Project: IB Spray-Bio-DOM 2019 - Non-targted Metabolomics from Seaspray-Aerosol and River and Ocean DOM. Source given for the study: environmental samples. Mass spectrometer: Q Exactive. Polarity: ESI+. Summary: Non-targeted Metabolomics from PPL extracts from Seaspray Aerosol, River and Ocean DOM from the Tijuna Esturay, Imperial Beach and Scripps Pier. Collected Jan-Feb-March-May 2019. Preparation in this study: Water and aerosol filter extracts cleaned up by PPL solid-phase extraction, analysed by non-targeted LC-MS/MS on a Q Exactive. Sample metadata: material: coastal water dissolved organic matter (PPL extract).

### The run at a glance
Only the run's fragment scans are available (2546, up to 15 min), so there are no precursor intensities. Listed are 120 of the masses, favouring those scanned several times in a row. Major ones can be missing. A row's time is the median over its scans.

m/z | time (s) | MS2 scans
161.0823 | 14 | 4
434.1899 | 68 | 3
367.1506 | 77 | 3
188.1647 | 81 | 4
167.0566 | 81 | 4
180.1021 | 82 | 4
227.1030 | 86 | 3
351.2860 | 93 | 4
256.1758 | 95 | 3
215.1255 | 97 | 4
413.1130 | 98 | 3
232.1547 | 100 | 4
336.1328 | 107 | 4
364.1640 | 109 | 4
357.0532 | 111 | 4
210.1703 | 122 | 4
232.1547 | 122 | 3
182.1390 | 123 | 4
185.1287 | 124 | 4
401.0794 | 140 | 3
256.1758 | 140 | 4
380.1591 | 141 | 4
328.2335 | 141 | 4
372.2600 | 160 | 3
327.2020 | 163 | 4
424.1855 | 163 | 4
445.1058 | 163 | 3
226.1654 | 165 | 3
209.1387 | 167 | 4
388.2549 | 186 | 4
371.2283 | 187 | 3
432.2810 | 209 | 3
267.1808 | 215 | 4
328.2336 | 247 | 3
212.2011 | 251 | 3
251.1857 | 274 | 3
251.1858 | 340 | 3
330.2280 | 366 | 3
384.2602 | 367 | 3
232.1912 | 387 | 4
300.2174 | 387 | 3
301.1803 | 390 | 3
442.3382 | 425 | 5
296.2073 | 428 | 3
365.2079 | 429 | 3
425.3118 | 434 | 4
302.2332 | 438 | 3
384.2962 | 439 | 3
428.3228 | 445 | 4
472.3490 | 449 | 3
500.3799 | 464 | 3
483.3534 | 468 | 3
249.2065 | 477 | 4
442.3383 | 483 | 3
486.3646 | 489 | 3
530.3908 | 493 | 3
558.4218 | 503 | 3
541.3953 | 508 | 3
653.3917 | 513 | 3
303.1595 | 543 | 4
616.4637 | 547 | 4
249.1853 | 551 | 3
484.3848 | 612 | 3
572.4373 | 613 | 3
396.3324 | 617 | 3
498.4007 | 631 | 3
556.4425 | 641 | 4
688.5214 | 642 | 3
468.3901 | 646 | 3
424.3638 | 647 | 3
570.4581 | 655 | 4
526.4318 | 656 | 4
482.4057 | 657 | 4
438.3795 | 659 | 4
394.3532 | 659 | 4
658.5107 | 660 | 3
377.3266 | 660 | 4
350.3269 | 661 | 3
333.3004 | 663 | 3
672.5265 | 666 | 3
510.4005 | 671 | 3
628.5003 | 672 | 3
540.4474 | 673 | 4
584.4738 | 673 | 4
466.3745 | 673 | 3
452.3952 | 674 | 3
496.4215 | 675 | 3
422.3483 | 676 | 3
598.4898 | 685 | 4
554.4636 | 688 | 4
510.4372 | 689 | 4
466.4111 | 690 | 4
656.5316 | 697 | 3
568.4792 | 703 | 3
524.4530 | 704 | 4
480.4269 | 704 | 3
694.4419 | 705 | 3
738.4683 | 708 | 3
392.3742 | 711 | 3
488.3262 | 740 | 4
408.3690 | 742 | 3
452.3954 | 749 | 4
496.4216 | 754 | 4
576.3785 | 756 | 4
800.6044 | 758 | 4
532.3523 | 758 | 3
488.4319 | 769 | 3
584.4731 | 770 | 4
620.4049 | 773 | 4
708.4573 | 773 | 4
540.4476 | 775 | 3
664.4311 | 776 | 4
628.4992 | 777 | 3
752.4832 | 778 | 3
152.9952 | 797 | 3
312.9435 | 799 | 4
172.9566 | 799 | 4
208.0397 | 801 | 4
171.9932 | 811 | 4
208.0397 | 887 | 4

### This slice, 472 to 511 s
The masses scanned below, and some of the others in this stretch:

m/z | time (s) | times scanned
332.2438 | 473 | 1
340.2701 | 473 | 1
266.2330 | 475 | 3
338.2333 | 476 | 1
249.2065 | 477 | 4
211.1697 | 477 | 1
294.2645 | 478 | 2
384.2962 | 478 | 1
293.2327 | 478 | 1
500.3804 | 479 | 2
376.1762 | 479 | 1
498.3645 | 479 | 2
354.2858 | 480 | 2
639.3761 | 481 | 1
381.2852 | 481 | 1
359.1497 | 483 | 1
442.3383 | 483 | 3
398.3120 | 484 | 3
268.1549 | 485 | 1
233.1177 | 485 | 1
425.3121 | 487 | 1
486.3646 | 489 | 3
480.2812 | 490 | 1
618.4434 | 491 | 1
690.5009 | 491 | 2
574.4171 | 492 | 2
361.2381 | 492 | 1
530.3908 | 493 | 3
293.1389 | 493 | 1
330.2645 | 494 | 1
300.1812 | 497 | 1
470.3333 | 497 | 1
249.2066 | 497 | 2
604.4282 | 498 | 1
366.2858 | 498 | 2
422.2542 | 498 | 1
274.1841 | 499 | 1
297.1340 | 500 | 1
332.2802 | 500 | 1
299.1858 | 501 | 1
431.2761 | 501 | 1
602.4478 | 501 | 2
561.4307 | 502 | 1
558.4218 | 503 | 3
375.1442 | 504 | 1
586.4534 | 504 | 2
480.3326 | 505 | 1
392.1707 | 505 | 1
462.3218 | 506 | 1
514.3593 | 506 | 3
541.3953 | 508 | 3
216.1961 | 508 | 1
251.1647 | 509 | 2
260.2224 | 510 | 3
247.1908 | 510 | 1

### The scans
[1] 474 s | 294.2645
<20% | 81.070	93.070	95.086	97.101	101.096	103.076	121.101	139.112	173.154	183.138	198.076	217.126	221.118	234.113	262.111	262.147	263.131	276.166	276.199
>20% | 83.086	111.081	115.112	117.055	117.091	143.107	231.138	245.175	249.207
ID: Likely formula C15H32O4 ([M+NH4]+, ion C15H36NO4+). A better scan would help confirm this. (p = 0.81).
Fragment ions: m/z 249.207 C13H29O4+; m/z 143.107 C8H15O2+; m/z 139.112 C9H15O+; m/z 121.101 C9H13+; m/z 117.091 C6H13O2+; m/z 117.055 C5H9O3+; m/z 115.112 C7H15O+; m/z 111.081 C7H11O+; m/z 103.076 C5H11O2+; m/z 101.096 C6H13O+; m/z 97.101 C7H13+; m/z 95.086 C7H11+; m/z 93.070 C7H9+; m/z 83.086 C6H11+; m/z 81.070 C6H9+

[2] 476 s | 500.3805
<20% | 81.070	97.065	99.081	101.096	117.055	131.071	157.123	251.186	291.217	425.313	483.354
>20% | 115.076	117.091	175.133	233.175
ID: [M+NH4]+ of C24H50O9, probably PPG (8), CC(O)COC(C)COC(C)COC(C)COC(C)COC(C)COC(C)COC(C)CO. (p = 0.76). Likely class: Organooxygen compounds.
Chance of each structure for C24H50O9 [M+NH4]+: PPG (8), CC(O)COC(C)COC(C)COC(C)COC(C)COC(C)COC(C)COC(C)CO: 0.76; OCCCOCCCOCCCOCCCOCCCOCCCOCCCOCCCO: 0.05; CC(O)COC(C)COC(C)COC(C)COCC(C)OCC(C)OCC(C)OCC(C)O: 0.04; something else: 0.15
Fragment ions: m/z 483.354 C24H51O9+; m/z 233.175 C12H25O4+; m/z 175.133 C9H19O3+; m/z 157.123 C9H17O2+; m/z 117.091 C6H13O2+; m/z 117.055 C5H9O3+; m/z 115.076 C6H11O2+; m/z 101.096 C6H13O+; m/z 99.081 C6H11O+; m/z 97.065 C6H9O+

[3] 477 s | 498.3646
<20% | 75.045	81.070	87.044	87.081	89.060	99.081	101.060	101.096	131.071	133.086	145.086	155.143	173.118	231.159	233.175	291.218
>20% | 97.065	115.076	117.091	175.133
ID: Likely formula C24H48O9 ([M+NH4]+, ion C24H52NO9+). (p = 0.76).
Fragment ions: m/z 233.175 C12H25O4+; m/z 175.133 C9H19O3+; m/z 173.118 C9H17O3+; m/z 145.086 C7H13O3+; m/z 131.071 C6H11O3+; m/z 117.091 C6H13O2+; m/z 115.076 C6H11O2+; m/z 99.081 C6H11O+; m/z 97.065 C6H9O+; m/z 87.044 C4H7O2+

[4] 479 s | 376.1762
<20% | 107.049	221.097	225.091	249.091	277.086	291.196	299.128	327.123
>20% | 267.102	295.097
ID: The ion is C20H26NO6+. (p = 0.98).
Fragment ions: m/z 327.123 C19H19O5+; m/z 299.128 C18H19O4+; m/z 295.097 C18H15O4+; m/z 277.086 C18H13O3+; m/z 267.102 C17H15O3+; m/z 249.091 C17H13O2+; m/z 225.091 C15H13O2+; m/z 107.049 C7H7O+

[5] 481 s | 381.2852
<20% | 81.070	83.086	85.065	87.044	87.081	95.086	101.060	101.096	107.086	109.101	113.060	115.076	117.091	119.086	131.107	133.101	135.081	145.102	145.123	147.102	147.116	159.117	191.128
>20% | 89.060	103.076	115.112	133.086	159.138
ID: Likely formula C19H40O7 ([M+H]+, ion C19H41O7+). (p = 0.98). Likely class: Organooxygen compounds.
Fragment ions: m/z 191.128 C9H19O4+; m/z 159.138 C9H19O2+; m/z 159.117 C12H15+; m/z 147.102 C7H15O3+; m/z 145.123 C8H17O2+; m/z 135.081 C9H11O+; m/z 131.107 C7H15O2+; m/z 119.086 C9H11+; m/z 117.091 C6H13O2+; m/z 115.112 C7H15O+; m/z 107.086 C8H11+; m/z 103.076 C5H11O2+; m/z 101.096 C6H13O+; m/z 101.060 C5H9O2+; m/z 95.086 C7H11+; m/z 89.060 C4H9O2+; m/z 87.081 C5H11O+; m/z 87.044 C4H7O2+; m/z 85.065 C5H9O+; m/z 81.070 C6H9+

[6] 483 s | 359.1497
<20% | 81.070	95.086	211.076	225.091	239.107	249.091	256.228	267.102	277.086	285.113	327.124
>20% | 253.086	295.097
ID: Likely formula C20H22O6 ([M+H]+, ion C20H23O6+). (p = 0.82).
Chance of each structure for C20H22O6 [M+H]+: COC(=O)CCc1ccc(O)c(-c2cc(CCC(=O)OC)ccc2O)c1 (in silico): 0.20; COCc1cc(-c2cc(C(C)=O)c(O)c(C(C)=O)c2)cc(COC)c1O: 0.04; something else: 0.76
Fragment ions: m/z 327.124 C19H19O5+; m/z 295.097 C18H15O4+; m/z 277.086 C18H13O3+; m/z 267.102 C17H15O3+; m/z 253.086 C16H13O3+; m/z 249.091 C17H13O2+; m/z 225.091 C15H13O2+

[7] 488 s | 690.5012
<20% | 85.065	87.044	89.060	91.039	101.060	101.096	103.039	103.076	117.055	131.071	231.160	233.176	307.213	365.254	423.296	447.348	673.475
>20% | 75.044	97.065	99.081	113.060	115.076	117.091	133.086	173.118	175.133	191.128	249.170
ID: Likely formula C33H68O13 ([M+NH4]+, ion C33H72NO13+). (p = 0.84).
Fragment ions: m/z 365.254 C18H37O7+; m/z 307.213 C15H31O6+; m/z 249.170 C12H25O5+; m/z 233.176 C12H25O4+; m/z 231.160 C12H23O4+; m/z 191.128 C9H19O4+; m/z 175.133 C9H19O3+; m/z 173.118 C9H17O3+; m/z 131.071 C6H11O3+; m/z 117.091 C6H13O2+; m/z 117.055 C5H9O3+; m/z 115.076 C6H11O2+; m/z 113.060 C6H9O2+; m/z 103.039 C4H7O3+; m/z 101.096 C6H13O+; m/z 101.060 C5H9O2+; m/z 99.081 C6H11O+; m/z 97.065 C6H9O+; m/z 91.039 C3H7O3+; m/z 89.060 C4H9O2+; m/z 87.044 C4H7O2+; m/z 85.065 C5H9O+; m/z 75.044 C3H7O2+

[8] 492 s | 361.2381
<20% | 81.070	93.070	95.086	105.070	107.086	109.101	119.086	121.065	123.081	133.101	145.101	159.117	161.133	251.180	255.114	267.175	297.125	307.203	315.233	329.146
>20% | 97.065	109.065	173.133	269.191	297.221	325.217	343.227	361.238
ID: Likely formula C22H32O4 ([M+H]+, ion C22H33O4+). (p = 0.96). Likely class: Steroids and steroid derivatives.
Chance of each structure for C22H32O4 [M+H]+: 9alpha-hydroxy-3-oxo-23,24-bisnorchol-4-en-22-oate, CC(C(=O)O)C1CCC2C3CCC4=CC(=O)CCC4(C)C3(O)CCC12C: 0.10; CC(C(=O)O)C1CC2=CC(=O)CCC2(C)C2CCC3(C)C(O)CCC3C12: 0.03; something else: 0.87
Fragment ions: m/z 361.238 C22H33O4+ precursor; m/z 343.227 C22H31O3+; m/z 325.217 C22H29O2+; m/z 315.233 C21H31O2+; m/z 297.221 C21H29O+; m/z 269.191 C19H25O+; m/z 267.175 C19H23O+; m/z 251.180 C19H23+; m/z 173.133 C13H17+; m/z 161.133 C12H17+; m/z 159.117 C12H15+; m/z 145.101 C11H13+; m/z 123.081 C8H11O+; m/z 121.065 C8H9O+; m/z 119.086 C9H11+; m/z 109.101 C8H13+; m/z 109.065 C7H9O+; m/z 107.086 C8H11+; m/z 105.070 C8H9+; m/z 97.065 C6H9O+; m/z 95.086 C7H11+; m/z 93.070 C7H9+; m/z 81.070 C6H9+

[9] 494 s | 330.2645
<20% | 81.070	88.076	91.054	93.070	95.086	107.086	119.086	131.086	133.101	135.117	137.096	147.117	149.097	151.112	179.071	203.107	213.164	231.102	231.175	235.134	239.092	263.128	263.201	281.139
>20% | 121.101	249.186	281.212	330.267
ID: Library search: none. Tentative formulas, best first: C18H36NO4+ 0.82. Assuming C18H36NO4+: fragment formulas: 281.212 C17H29O3+, 263.201 C17H27O2+, 249.186 C16H25O2+, 231.175 C16H23O+, 213.164 C16H21+, 151.112 C10H15O+, 149.097 C10H13O+, 147.117 C11H15+, 137.096 C9H13O+, 135.117 C10H15+, 131.086 C10H11+, 121.101 C9H13+, 119.086 C9H11+, 107.086 C8H11+, 95.086 C7H11+, 93.070 C7H9+, 91.054 C7H7+, 88.076 C4H10NO+, 81.070 C6H9+.

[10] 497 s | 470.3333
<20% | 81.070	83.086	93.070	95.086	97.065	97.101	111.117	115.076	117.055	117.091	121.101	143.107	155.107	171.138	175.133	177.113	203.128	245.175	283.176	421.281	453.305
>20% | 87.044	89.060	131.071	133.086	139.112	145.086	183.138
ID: Likely formula C22H44O9 ([M+NH4]+, ion C22H48NO9+). (p = 0.92). Likely class: Fatty Acyls. A better scan would help confirm this.
Fragment ions: m/z 453.305 C22H45O9+; m/z 421.281 C21H41O8+; m/z 283.176 C12H27O7+; m/z 183.138 C11H19O2+; m/z 177.113 C8H17O4+; m/z 175.133 C9H19O3+; m/z 171.138 C10H19O2+; m/z 145.086 C7H13O3+; m/z 143.107 C8H15O2+; m/z 139.112 C9H15O+; m/z 131.071 C6H11O3+; m/z 121.101 C9H13+; m/z 117.091 C6H13O2+; m/z 117.055 C5H9O3+; m/z 115.076 C6H11O2+; m/z 111.117 C8H15+; m/z 97.101 C7H13+; m/z 95.086 C7H11+; m/z 93.070 C7H9+; m/z 89.060 C4H9O2+; m/z 87.044 C4H7O2+; m/z 83.086 C6H11+; m/z 81.070 C6H9+

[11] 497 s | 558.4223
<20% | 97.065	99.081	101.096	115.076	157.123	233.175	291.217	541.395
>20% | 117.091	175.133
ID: Tentatively PPG (9), CC(O)COC(C)COC(C)COC(C)COC(C)COC(C)COC(C)COC(C)COC(C)CO (C27H56O10, [M+NH4]+). (p = 0.67). Likely class: Organooxygen compounds.
Chance of each structure for C27H56O10 [M+NH4]+: PPG (9), CC(O)COC(C)COC(C)COC(C)COC(C)COC(C)COC(C)COC(C)COC(C)CO: 0.67; something else: 0.33
Fragment ions: m/z 233.175 C12H25O4+; m/z 175.133 C9H19O3+; m/z 117.091 C6H13O2+; m/z 115.076 C6H11O2+; m/z 101.096 C6H13O+; m/z 99.081 C6H11O+

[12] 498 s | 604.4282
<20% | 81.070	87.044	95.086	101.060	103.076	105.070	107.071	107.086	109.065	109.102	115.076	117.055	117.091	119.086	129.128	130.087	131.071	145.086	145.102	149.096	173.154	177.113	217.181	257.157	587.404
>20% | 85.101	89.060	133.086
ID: Likely formula C28H58O12 ([M+NH4]+, ion C28H62NO12+). (p = 0.96). Likely class: Organooxygen compounds.
Chance of each structure for C28H58O12 [M+NH4]+: CCCCCCOCCOCCOCCOCCOCCOCCOCCOCCOCCOCCOCCO: 0.49; CCC(C)CCOCCOCCOCCOCCOCCOCCOCCOCCOCCOCCOCCO (in silico): 0.04; something else: 0.47
Fragment ions: m/z 217.181 C12H25O3+; m/z 177.113 C8H17O4+; m/z 173.154 C10H21O2+; m/z 131.071 C6H11O3+; m/z 129.128 C8H17O+; m/z 117.091 C6H13O2+; m/z 117.055 C5H9O3+; m/z 89.060 C4H9O2+; m/z 87.044 C4H7O2+; m/z 85.101 C6H13+

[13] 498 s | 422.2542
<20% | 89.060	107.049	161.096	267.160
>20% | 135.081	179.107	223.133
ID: The ion is C23H36NO6+. (p = 1.00). Likely class: Benzene and substituted derivatives.
Fragment ions: m/z 267.160 C15H23O4+; m/z 223.133 C13H19O3+; m/z 179.107 C11H15O2+; m/z 135.081 C9H11O+; m/z 107.049 C7H7O+

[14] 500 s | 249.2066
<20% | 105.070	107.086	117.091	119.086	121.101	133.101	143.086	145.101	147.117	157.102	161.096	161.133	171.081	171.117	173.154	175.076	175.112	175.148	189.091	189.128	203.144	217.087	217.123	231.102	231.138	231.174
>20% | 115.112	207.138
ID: Tentative composition C13H29O4+. A better scan would help confirm this. Some main peaks are unassigned, so the spectrum may be mixed.

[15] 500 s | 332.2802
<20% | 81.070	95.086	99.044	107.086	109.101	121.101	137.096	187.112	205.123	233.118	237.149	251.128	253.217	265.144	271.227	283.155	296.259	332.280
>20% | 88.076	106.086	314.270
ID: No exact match. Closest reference: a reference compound, O=C(CCCCCCCCCO)N(CCO)CCO ([M+H]+ 276.2169), shifted by +56.0626 (+C4H8). So [M+H]+ of C18H37NO4. Treat the relationship as a lead only.
Fragment ions: m/z 332.280 C18H38NO4+ precursor; m/z 314.270 C18H36NO3+; m/z 296.259 C18H34NO2+; m/z 271.227 C16H31O3+; m/z 107.086 C8H11+; m/z 106.086 C4H12NO2+; m/z 95.086 C7H11+; m/z 88.076 C4H10NO+; m/z 81.070 C6H9+

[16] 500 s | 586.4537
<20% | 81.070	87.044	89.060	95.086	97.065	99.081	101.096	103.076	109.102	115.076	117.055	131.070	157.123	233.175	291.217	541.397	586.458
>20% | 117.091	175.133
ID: Likely formula C29H60O10 ([M+NH4]+, ion C29H64NO10+). (p = 0.86). Likely class: Organooxygen compounds.
Chance of each structure for C29H60O10 [M+NH4]+: CCOCC(C)OCC(C)OCC(C)OCC(C)OCC(C)OCC(C)OCC(C)OCC(C)OCC(C)O: 0.35; CCOC(C)COC(C)COC(C)COC(C)COC(C)COC(C)COC(C)COC(C)COC(C)CO: 0.27; something else: 0.38
Fragment ions: m/z 586.458 C29H64NO10+ precursor; m/z 233.175 C12H25O4+; m/z 175.133 C9H19O3+; m/z 131.070 C6H11O3+; m/z 117.091 C6H13O2+; m/z 117.055 C5H9O3+; m/z 115.076 C6H11O2+; m/z 101.096 C6H13O+; m/z 99.081 C6H11O+

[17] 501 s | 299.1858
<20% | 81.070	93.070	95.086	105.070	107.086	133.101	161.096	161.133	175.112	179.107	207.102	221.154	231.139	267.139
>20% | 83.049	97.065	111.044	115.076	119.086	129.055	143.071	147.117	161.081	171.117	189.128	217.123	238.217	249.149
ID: Tentative composition C16H27O5+. (p = 0.65).
Fragment ions: m/z 249.149 C15H21O3+; m/z 231.139 C15H19O2+; m/z 221.154 C14H21O2+; m/z 217.123 C14H17O2+; m/z 189.128 C13H17O+; m/z 179.107 C11H15O2+; m/z 171.117 C13H15+; m/z 161.133 C12H17+; m/z 161.096 C11H13O+; m/z 161.081 C7H13O4+; m/z 147.117 C11H15+; m/z 143.071 C7H11O3+; m/z 129.055 C6H9O3+; m/z 119.086 C9H11+; m/z 115.076 C6H11O2+; m/z 111.044 C6H7O2+; m/z 107.086 C8H11+; m/z 105.070 C8H9+; m/z 97.065 C6H9O+; m/z 95.086 C7H11+; m/z 93.070 C7H9+; m/z 83.049 C5H7O+; m/z 81.070 C6H9+

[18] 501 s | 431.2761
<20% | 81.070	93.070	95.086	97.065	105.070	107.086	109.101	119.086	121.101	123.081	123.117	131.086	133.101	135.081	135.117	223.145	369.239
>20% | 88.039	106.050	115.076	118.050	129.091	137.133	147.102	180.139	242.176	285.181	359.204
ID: Likely formula C21H38N2O7 ([M+H]+, ion C21H39N2O7+). (p = 0.93).
Fragment ions: m/z 369.239 C19H33N2O5+; m/z 285.181 C14H25N2O4+; m/z 242.176 C13H24NO3+; m/z 223.145 C12H19N2O2+; m/z 180.139 C11H18NO+; m/z 147.102 C7H15O3+; m/z 137.133 C10H17+; m/z 135.117 C10H15+; m/z 135.081 C9H11O+; m/z 131.086 C10H11+; m/z 129.091 C7H13O2+; m/z 123.117 C9H15+; m/z 123.081 C8H11O+; m/z 121.101 C9H13+; m/z 119.086 C9H11+; m/z 118.050 C4H8NO3+; m/z 115.076 C6H11O2+; m/z 109.101 C8H13+; m/z 107.086 C8H11+; m/z 106.050 C3H8NO3+; m/z 105.070 C8H9+; m/z 97.065 C6H9O+; m/z 95.086 C7H11+; m/z 93.070 C7H9+; m/z 88.039 C3H6NO2+; m/z 81.070 C6H9+

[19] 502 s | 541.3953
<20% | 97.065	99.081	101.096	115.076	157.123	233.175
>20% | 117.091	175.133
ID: Elutes with scan 11, and together they fit one molecule, C27H56O10, as [M+NH4]+ there and [M+H]+ here. Tentatively PPG (9), CC(O)COC(C)COC(C)COC(C)COC(C)COC(C)COC(C)COC(C)COC(C)CO (C27H56O10, [M+H]+). (p = 0.67). Likely class: Organooxygen compounds.
Chance of each structure for C27H56O10 [M+H]+: PPG (9), CC(O)COC(C)COC(C)COC(C)COC(C)COC(C)COC(C)COC(C)COC(C)CO: 0.67; something else: 0.33
Fragment ions: m/z 233.175 C12H25O4+; m/z 175.133 C9H19O3+; m/z 117.091 C6H13O2+; m/z 115.076 C6H11O2+; m/z 101.096 C6H13O+; m/z 99.081 C6H11O+

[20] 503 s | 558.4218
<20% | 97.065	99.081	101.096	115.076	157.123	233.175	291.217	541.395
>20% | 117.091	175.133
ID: Tentatively PPG (9), CC(O)COC(C)COC(C)COC(C)COC(C)COC(C)COC(C)COC(C)COC(C)CO (C27H56O10, [M+NH4]+). (p = 0.67). Likely class: Organooxygen compounds.
Chance of each structure for C27H56O10 [M+NH4]+: PPG (9), CC(O)COC(C)COC(C)COC(C)COC(C)COC(C)COC(C)COC(C)COC(C)CO: 0.67; something else: 0.33
Fragment ions: m/z 291.217 C15H31O5+; m/z 233.175 C12H25O4+; m/z 175.133 C9H19O3+; m/z 117.091 C6H13O2+; m/z 115.076 C6H11O2+; m/z 101.096 C6H13O+; m/z 99.081 C6H11O+

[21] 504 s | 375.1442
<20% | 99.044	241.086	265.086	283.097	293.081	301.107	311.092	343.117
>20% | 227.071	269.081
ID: Likely formula C20H22O7 ([M+H]+, ion C20H23O7+). (p = 0.82).
Fragment ions: m/z 311.092 C18H15O5+; m/z 269.081 C16H13O4+; m/z 265.086 C17H13O3+; m/z 241.086 C15H13O3+; m/z 227.071 C14H11O3+; m/z 99.044 C5H7O2+

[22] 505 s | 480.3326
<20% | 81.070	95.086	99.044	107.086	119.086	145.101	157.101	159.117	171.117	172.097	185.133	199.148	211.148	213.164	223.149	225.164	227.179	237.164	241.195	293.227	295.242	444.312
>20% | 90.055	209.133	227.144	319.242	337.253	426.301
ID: C27H45NO6, seen as [M+H]+. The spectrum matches Ala-CA, C1CC(C(C)CCC(=O)NC(C)C(=O)O)C2(C)C(O)CC3C(C(O)CC4CC(O)CCC43C)C12 (MSI level 2). A positional isomer or stereoisomer could give the same spectrum.
Fragment ions: m/z 444.312 C27H42NO4+; m/z 426.301 C27H40NO3+; m/z 337.253 C24H33O+; m/z 319.242 C24H31+; m/z 241.195 C18H25+; m/z 237.164 C18H21+; m/z 227.179 C17H23+; m/z 227.144 C16H19O+; m/z 225.164 C17H21+; m/z 223.149 C17H19+; m/z 213.164 C16H21+; m/z 211.148 C16H19+; m/z 209.133 C16H17+; m/z 199.148 C15H19+; m/z 185.133 C14H17+; m/z 172.097 C8H14NO3+ (*C(C)CCC(=O)NC(C)C(=O)O); m/z 171.117 C13H15+; m/z 159.117 C12H15+; m/z 157.101 C12H13+; m/z 145.101 C11H13+; m/z 119.086 C9H11+; m/z 107.086 C8H11+; m/z 95.086 C7H11+; m/z 90.055 C3H8NO2+; m/z 81.070 C6H9+

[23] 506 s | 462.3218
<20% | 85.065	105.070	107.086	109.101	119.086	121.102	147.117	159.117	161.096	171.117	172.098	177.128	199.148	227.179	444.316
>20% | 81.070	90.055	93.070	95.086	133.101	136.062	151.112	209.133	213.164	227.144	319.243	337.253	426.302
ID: Elutes with scan 22, and together they fit one molecule, C27H45NO6, as [M+H]+ there and [M+H-H2O]+ here. So this ion is probably C27H44NO5+.
Fragment ions: m/z 426.302 C27H40NO3+; m/z 337.253 C24H33O+; m/z 319.243 C24H31+; m/z 227.179 C17H23+; m/z 227.144 C16H19O+; m/z 213.164 C16H21+; m/z 209.133 C16H17+; m/z 199.148 C15H19+; m/z 177.128 C12H17O+; m/z 171.117 C13H15+; m/z 161.096 C11H13O+; m/z 159.117 C12H15+; m/z 151.112 C10H15O+; m/z 147.117 C11H15+; m/z 121.102 C9H13+; m/z 119.086 C9H11+; m/z 109.101 C8H13+; m/z 107.086 C8H11+; m/z 105.070 C8H9+; m/z 95.086 C7H11+; m/z 93.070 C7H9+; m/z 90.055 C3H8NO2+; m/z 85.065 C5H9O+; m/z 81.070 C6H9+

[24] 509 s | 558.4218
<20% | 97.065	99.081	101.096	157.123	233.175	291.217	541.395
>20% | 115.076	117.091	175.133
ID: Tentatively PPG (9), CC(O)COC(C)COC(C)COC(C)COC(C)COC(C)COC(C)COC(C)COC(C)CO (C27H56O10, [M+NH4]+). (p = 0.67). Likely class: Organooxygen compounds.
Chance of each structure for C27H56O10 [M+NH4]+: PPG (9), CC(O)COC(C)COC(C)COC(C)COC(C)COC(C)COC(C)COC(C)COC(C)CO: 0.67; something else: 0.33
Fragment ions: m/z 291.217 C15H31O5+; m/z 233.175 C12H25O4+; m/z 175.133 C9H19O3+; m/z 117.091 C6H13O2+; m/z 115.076 C6H11O2+; m/z 101.096 C6H13O+; m/z 99.081 C6H11O+

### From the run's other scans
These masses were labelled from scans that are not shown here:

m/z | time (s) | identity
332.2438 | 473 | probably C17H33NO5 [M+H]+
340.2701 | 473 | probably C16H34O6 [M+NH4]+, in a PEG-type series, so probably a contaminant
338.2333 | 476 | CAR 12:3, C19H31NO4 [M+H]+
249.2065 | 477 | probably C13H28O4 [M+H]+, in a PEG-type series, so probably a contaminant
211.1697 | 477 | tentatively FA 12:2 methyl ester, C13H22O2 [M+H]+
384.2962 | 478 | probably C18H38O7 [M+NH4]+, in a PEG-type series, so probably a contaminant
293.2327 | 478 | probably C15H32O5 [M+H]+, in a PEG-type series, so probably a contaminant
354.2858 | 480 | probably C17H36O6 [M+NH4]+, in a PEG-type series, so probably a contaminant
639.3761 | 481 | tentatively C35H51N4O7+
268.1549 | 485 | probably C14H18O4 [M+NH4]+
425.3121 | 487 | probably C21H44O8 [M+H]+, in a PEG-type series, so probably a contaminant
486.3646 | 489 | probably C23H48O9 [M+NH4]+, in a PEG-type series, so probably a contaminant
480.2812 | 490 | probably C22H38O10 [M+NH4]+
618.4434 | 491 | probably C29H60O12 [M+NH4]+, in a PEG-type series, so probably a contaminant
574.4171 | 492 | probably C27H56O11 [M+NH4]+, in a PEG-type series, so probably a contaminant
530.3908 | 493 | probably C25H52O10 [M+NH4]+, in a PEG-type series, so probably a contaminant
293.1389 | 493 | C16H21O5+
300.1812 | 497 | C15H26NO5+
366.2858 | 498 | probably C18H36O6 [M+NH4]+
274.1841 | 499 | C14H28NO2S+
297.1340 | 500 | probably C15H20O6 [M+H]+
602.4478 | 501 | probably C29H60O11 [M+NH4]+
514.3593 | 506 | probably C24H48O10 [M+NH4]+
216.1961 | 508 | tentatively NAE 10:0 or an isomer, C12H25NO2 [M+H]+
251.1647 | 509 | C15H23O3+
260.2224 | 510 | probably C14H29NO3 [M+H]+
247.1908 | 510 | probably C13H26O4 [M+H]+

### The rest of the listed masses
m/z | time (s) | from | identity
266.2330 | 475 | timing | probably [M+NH4]+ of the molecule that gives 249.2065 (C13H28O4), in a PEG-type series, so probably a contaminant
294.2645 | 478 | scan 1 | probably C15H32O4 [M+NH4]+
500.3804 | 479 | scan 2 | likely PPG (8), C24H50O9 [M+NH4]+, usually a lab contaminant
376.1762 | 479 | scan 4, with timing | probably [M+NH4]+ of the molecule that gives 359.1497 (C20H22O6)
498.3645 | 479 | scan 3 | probably C24H48O9 [M+NH4]+
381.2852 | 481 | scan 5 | probably C19H40O7 [M+H]+, in a PEG-type series, so probably a contaminant
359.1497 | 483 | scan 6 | probably C20H22O6 [M+H]+
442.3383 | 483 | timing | probably [M+NH4]+ of the molecule that gives 425.3121 (C21H44O8), in a PEG-type series, so probably a contaminant
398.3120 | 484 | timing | probably [M+NH4]+ of the molecule that gives 381.2852 (C19H40O7), in a PEG-type series, so probably a contaminant
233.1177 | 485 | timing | probably [M+H-H2O]+ of the molecule that gives 268.1549 (C14H18O4)
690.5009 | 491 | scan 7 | probably C33H68O13 [M+NH4]+
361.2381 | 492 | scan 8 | probably C22H32O4 [M+H]+
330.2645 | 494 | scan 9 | unknown
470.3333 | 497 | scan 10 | probably C22H44O9 [M+NH4]+
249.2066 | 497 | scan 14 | tentatively C13H29O4+ (the spectrum may be mixed), in a PEG-type series, so probably a contaminant
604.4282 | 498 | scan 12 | probably C28H58O12 [M+NH4]+, in a PEG-type series, so probably a contaminant
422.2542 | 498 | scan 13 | C23H36NO6+
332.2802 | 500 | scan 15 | probably C18H37NO4 [M+H]+
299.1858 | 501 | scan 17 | tentatively C16H27O5+
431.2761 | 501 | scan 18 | probably C21H38N2O7 [M+H]+
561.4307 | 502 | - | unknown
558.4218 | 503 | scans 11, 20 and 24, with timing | probably [M+NH4]+ of the molecule that gives 541.3953 (tentatively PPG (9)), usually a lab contaminant
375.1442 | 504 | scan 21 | probably C20H22O7 [M+H]+
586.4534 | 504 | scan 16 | probably C29H60O10 [M+NH4]+
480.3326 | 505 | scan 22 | putatively Ala-CA, C27H45NO6 [M+H]+
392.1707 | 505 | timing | probably [M+NH4]+ of the molecule that gives 375.1442 (C20H22O7)
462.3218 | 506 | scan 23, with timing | probably [M+H-H2O]+ of the molecule that gives 480.3326 (putatively Ala-CA)
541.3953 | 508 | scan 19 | tentatively PPG (9), C27H56O10 [M+H]+, usually a lab contaminant

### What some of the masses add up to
- At 477 s, 2 masses probably come from one molecule, C13H28O4, in a PEG-type series, so probably a contaminant: 249.2065 [M+H]+ and 266.2330 [M+NH4]+.
- At 481 s, 2 masses probably come from one molecule, C19H40O7, in a PEG-type series, so probably a contaminant: 381.2852 [M+H]+ and 398.3120 [M+NH4]+.
- At 483 s, 2 masses probably come from one molecule, C20H22O6: 359.1497 [M+H]+ and 376.1762 [M+NH4]+.
- At 485 s, 2 masses probably come from one molecule, C14H18O4: 268.1549 [M+NH4]+ and 233.1177 [M+H-H2O]+.
- At 487 s, 2 masses probably come from one molecule, C21H44O8, in a PEG-type series, so probably a contaminant: 425.3121 [M+H]+ and 442.3383 [M+NH4]+.
- At 504 s, 2 masses probably come from one molecule, C20H22O7: 375.1442 [M+H]+ and 392.1707 [M+NH4]+.
- At 505 s, 2 masses probably come from one molecule, putatively Ala-CA (C27H45NO6): 480.3326 [M+H]+ and 462.3218 [M+H-H2O]+.
- At 508 s, 2 masses probably come from one molecule, tentatively PPG (9) (C27H56O10), usually a lab contaminant: 541.3953 [M+H]+ and 558.4218 [M+NH4]+.